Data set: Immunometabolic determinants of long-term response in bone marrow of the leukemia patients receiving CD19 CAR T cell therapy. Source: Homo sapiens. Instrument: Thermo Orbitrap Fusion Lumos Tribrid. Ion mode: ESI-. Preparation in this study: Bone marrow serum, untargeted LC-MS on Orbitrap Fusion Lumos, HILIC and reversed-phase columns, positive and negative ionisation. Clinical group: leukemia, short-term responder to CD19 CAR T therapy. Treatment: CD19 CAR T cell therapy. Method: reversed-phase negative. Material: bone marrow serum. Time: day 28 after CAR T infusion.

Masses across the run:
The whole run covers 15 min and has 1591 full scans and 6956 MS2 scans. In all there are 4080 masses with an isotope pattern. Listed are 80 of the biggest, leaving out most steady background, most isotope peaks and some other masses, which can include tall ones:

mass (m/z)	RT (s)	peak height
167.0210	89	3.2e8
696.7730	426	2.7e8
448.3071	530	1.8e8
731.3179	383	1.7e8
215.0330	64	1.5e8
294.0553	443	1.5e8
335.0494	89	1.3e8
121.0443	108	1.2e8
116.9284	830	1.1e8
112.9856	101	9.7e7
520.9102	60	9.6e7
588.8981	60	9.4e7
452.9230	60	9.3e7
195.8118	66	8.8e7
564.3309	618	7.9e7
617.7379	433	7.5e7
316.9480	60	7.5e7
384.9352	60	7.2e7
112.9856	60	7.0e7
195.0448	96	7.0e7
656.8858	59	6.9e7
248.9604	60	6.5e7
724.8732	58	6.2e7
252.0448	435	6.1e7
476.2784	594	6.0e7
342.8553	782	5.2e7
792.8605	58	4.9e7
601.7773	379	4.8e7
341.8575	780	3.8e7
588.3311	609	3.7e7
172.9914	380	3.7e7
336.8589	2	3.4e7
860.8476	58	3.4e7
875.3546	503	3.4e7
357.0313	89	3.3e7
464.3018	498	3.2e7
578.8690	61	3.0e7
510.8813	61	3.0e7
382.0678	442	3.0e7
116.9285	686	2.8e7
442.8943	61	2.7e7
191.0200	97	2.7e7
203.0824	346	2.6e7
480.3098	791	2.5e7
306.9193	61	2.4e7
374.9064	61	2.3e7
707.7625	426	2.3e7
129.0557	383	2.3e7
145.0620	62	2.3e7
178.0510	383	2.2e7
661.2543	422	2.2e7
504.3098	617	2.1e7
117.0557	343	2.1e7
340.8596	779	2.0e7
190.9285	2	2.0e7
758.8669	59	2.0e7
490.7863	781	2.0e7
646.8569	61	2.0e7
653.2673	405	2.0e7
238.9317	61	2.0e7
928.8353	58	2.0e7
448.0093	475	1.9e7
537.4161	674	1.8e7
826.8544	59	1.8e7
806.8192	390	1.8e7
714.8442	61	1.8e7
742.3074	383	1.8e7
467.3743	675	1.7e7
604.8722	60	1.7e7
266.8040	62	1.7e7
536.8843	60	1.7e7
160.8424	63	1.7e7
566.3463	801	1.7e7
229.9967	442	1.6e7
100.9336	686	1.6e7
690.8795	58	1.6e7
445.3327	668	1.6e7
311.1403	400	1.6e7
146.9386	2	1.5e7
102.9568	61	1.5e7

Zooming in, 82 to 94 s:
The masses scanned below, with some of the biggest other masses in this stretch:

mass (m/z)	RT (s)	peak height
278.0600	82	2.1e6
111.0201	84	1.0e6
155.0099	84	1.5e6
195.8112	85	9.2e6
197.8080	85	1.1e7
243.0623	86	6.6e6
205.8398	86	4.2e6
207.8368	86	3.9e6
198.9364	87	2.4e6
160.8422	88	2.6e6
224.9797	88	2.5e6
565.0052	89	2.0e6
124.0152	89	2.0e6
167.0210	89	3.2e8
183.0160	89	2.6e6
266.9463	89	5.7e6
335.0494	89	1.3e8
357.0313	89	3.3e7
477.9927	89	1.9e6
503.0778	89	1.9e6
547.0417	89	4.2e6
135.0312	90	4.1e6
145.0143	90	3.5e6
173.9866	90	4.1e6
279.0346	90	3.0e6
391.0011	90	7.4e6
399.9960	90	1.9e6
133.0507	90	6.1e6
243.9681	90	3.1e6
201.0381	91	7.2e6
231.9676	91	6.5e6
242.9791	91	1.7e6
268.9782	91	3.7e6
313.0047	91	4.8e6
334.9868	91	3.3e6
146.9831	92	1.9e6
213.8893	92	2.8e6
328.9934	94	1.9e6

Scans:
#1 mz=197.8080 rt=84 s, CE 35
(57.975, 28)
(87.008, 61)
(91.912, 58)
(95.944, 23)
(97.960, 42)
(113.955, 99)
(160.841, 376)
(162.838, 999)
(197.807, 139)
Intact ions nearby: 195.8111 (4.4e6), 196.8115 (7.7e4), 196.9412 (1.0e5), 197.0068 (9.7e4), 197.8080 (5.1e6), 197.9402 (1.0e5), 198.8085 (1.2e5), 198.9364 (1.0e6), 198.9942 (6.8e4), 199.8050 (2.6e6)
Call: Reads as inorganic or metal-containing ion.

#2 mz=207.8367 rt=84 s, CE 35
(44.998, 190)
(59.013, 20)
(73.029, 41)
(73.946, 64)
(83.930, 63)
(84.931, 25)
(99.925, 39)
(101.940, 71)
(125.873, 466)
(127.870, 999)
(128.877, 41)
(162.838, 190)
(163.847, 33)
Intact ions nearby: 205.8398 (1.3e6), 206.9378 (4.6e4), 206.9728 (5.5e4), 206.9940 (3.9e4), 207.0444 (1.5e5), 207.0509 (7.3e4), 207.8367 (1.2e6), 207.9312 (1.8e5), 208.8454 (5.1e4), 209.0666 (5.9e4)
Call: Reads as inorganic or metal-containing ion.

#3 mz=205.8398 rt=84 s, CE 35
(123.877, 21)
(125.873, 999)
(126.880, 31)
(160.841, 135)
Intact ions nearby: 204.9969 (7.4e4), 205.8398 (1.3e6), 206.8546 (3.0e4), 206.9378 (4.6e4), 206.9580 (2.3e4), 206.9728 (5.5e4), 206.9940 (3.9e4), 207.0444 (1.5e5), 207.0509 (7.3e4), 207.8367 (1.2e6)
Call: Reads as inorganic or metal-containing ion.

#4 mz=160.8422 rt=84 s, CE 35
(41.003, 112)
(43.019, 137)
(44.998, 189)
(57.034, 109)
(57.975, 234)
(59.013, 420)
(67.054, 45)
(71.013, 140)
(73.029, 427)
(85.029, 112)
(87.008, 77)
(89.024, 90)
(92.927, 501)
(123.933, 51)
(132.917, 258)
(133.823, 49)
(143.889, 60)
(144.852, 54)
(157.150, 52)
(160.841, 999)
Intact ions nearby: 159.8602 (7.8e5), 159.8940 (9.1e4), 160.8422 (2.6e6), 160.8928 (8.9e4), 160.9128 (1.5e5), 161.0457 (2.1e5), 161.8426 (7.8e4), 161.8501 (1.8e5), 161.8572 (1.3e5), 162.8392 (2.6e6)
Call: Unassigned.

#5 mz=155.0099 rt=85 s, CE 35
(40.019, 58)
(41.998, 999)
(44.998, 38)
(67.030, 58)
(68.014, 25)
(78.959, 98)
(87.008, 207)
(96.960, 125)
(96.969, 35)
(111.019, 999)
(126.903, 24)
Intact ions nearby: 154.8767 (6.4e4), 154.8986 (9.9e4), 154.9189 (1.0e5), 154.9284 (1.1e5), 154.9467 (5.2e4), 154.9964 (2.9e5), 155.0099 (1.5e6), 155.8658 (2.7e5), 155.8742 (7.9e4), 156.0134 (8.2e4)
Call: Putatively Orotic acid (C5H4N2O4, [M-H]-): O=C(O)c1cc(O)nc(O)n1 Isomers are not excluded.
Peak formulas, by exact mass:
  40.019 C2H2N-
  41.998 CNO-
  67.030 C3H3N2- loss of C2O4
  68.014 C3H2NO- loss of C2HNO3
  111.019 C4H3N2O2- loss of CO2

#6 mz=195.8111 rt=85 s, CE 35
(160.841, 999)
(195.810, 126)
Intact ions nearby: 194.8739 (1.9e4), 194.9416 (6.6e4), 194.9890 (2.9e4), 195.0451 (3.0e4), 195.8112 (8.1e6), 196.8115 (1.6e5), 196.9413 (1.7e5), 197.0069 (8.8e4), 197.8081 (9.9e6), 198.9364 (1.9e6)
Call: Reads as inorganic or metal-containing ion. A better scan would help confirm this.

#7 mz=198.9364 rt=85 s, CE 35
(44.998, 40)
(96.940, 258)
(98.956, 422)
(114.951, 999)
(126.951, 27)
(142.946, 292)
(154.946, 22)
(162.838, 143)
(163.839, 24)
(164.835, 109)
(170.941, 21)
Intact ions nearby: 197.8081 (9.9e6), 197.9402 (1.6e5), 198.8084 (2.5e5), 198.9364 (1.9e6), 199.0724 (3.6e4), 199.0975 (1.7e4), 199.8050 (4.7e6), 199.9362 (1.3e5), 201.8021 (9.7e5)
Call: Reads as inorganic or metal-containing ion.

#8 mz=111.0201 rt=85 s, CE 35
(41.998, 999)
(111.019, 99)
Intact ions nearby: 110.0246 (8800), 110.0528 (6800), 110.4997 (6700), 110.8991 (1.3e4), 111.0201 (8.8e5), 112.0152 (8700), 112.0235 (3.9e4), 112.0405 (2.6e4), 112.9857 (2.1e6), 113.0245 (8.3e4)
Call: The ion is C4H3N2O2-. This ion alone may not settle the call.
Peak formulas, by exact mass:
  41.998 CNO- loss of C3H3NO
  111.019 C4H3N2O2- (precursor)

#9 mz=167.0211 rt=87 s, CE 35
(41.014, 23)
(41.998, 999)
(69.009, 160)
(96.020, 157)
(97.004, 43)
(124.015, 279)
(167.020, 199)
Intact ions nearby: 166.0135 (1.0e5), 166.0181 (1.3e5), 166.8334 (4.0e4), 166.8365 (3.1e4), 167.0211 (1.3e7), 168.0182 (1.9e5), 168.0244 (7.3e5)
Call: Neutral formula C5H4N4O3 ([M-H]-); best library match Uric acid, SMILES Oc1nc(O)c2nc(O)[nH]c2n1.
Peak formulas, by exact mass:
  41.998 CNO-
  69.009 C2HN2O- loss of C3H2N2O2
  96.020 C3H2N3O- loss of C2HNO2
  97.004 C3HN2O2- loss of C2H2N2O
  124.015 C4H2N3O2- loss of HNCO
  167.020 C5H3N4O3- (precursor)

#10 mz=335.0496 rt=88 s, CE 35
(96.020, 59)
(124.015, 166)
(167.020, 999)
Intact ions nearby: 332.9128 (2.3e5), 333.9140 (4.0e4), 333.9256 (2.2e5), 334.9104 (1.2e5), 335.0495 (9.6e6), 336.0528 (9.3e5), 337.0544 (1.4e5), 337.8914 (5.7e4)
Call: Comes out with scan 9, and the two masses fit one molecule, C5H4N4O3, as [M-H]- there and [2M-H]- here. So this ion is probably C10H7N8O6-.
Peak formulas, by exact mass:
  96.020 C3H2N3O-
  124.015 C4H2N3O2-
  167.020 C5H3N4O3-

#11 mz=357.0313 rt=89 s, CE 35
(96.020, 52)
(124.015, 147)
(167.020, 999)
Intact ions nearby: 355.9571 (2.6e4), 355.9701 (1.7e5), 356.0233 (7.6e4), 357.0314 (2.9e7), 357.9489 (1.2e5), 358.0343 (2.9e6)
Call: Comes out with scan 9, and together they fit one molecule, C5H4N4O3, as [M-H]- there and [2M+Na-2H]- here. That would make the ion C10H6N8NaO6-.
Peak formulas, by exact mass:
  96.020 C3H2N3O-
  124.015 C4H2N3O2-
  167.020 C5H3N4O3-

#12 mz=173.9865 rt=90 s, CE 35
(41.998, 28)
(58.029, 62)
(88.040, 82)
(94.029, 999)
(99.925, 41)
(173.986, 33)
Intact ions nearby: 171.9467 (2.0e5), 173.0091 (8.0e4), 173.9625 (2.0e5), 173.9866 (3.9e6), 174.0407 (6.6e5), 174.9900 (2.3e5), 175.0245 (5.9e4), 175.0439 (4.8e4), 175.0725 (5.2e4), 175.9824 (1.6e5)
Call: C5H4NO4S-; most likely C5H5NO4S as [M-H]-. No structure assigned.
Peak formulas, by exact mass:
  58.029 C2H4NO-
  94.029 C5H4NO- loss of SO3
  173.986 C5H4NO4S- (precursor)

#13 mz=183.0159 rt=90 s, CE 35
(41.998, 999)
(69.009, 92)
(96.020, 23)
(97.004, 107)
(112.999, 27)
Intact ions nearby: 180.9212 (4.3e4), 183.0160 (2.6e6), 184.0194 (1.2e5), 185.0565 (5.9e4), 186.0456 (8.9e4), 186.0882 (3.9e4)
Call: C5H3N4O4-; most likely C5H4N4O4 as [M-H]-. No structure assigned.
Possible structures for C5H4N4O4 [M-H]- (probability):
  1,3,6,8-Tetraazaspiro[4.4]nonane-2,4,7,9-tetrone, O=C1NC(=O)C2(N1)NC(=O)NC2=O (0.24)
  5-Hydroxyisourate, O=C1N=C(O)C2(O)NC(O)=NC2=N1 (0.18)
  O=C1NC(=O)C23NC(=O)NC2(N1)O3 (0.08)
  4-hydroxy-3,9-dihydropurine-2,6,8-trione, O=C1N=C2C(=O)NC(=O)NC2(O)N1 (0.03)
  none of these (0.47)
Peak formulas, by exact mass:
  41.998 CNO-
  69.009 C2HN2O-
  97.004 C3HN2O2- loss of C2H2N2O2

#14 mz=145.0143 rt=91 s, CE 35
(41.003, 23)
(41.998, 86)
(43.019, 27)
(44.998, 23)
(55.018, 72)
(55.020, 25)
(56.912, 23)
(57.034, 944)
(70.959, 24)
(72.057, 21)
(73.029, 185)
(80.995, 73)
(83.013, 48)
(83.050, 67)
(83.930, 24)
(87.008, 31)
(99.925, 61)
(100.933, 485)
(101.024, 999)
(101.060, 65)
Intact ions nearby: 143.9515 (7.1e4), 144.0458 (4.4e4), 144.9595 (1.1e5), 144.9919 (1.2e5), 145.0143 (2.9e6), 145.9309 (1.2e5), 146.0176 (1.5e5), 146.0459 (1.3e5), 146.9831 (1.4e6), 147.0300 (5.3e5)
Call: C5H5O5-; most likely C5H6O5 as [M-H]-. No structure assigned.
Possible structures for C5H6O5 [M-H]- (probability):
  Alpha-ketoglutaric acid, O=C(O)CCC(=O)C(=O)O (0.50)
  2-formyl-2-methylpropanedioic acid, CC(C=O)(C(=O)O)C(=O)O (0.03)
  none of these (0.47)
Peak formulas, by exact mass:
  55.018 C3H3O- loss of C2H2O4
  57.034 C3H5O- loss of C2O4
  73.029 C3H5O2- loss of C2O3
  83.013 C4H3O2- loss of CH2O3
  101.024 C4H5O3- loss of CO2

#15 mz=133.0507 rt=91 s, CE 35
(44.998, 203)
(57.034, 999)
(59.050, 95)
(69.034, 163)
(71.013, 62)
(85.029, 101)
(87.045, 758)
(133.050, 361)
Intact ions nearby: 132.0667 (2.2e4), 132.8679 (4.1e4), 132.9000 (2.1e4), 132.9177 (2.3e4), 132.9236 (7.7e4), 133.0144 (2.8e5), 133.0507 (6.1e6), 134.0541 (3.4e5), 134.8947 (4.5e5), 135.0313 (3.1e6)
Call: The ion is C5H9O4-.
Peak formulas, by exact mass:
  44.998 CHO2- loss of C4H8O2
  57.034 C3H5O- loss of C2H4O3
  59.050 C3H7O- loss of C2H2O3
  69.034 C4H5O- loss of CH2O2 + H2O
  71.013 C3H3O2- loss of C2H6O2
  85.029 C4H5O2- loss of CH4O2
  87.045 C4H7O2- loss of CH2O2
  133.050 C5H9O4- (precursor)

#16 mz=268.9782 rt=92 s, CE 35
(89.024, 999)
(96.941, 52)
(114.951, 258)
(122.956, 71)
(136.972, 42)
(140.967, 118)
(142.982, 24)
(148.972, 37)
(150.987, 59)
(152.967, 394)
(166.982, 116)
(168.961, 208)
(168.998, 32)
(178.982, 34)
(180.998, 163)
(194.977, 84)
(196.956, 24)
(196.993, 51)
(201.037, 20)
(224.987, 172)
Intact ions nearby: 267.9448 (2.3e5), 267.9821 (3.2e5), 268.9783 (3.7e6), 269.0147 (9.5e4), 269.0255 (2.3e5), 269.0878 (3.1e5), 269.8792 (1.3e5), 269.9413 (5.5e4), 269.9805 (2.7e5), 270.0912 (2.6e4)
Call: Reads as inorganic or metal-containing ion.

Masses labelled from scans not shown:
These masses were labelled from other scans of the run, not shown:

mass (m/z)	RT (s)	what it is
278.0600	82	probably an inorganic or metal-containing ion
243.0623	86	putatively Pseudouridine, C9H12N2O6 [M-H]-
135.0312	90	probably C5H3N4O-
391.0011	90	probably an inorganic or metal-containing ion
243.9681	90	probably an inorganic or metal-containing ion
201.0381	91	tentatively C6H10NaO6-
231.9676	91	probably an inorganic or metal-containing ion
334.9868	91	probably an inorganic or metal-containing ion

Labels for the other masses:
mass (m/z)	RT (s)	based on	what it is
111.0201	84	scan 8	probably C4H3N2O2-
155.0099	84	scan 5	putatively Orotic acid, C5H4N2O4 [M-H]-
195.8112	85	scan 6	probably an inorganic or metal-containing ion
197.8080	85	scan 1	probably an inorganic or metal-containing ion
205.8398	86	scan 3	probably an inorganic or metal-containing ion
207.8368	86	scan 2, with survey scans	probably an isotope peak of 205.8398
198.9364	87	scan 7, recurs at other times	probably an inorganic or metal-containing ion (perhaps background, or a peak's tail)
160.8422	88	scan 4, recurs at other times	unknown (perhaps background, or a peak's tail)
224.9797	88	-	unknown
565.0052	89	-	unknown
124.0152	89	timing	probably an in-source fragment of the molecule that gives 167.0210 (putatively Uric acid)
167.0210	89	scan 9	putatively Uric acid, C5H4N4O3 [M-H]-
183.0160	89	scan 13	probably C5H4N4O4 [M-H]-
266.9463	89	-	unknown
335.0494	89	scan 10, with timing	probably [2M-H]- of the molecule that gives 167.0210 (putatively Uric acid)
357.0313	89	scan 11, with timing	probably [2M+Na-2H]- of the molecule that gives 167.0210 (putatively Uric acid)
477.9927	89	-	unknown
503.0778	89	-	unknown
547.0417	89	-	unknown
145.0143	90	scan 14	probably C5H6O5 [M-H]-
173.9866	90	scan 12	probably C5H5NO4S [M-H]-
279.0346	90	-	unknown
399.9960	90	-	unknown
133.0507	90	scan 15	C5H9O4-
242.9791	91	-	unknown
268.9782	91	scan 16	probably an inorganic or metal-containing ion
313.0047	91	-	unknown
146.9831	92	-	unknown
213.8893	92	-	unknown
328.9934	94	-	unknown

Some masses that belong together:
- At 89 s, 4 masses probably come from one molecule, putatively Uric acid (C5H4N4O3): 167.0210 [M-H]-, 335.0494 [2M-H]-, 357.0313 [2M+Na-2H]- and 124.0152 fragment.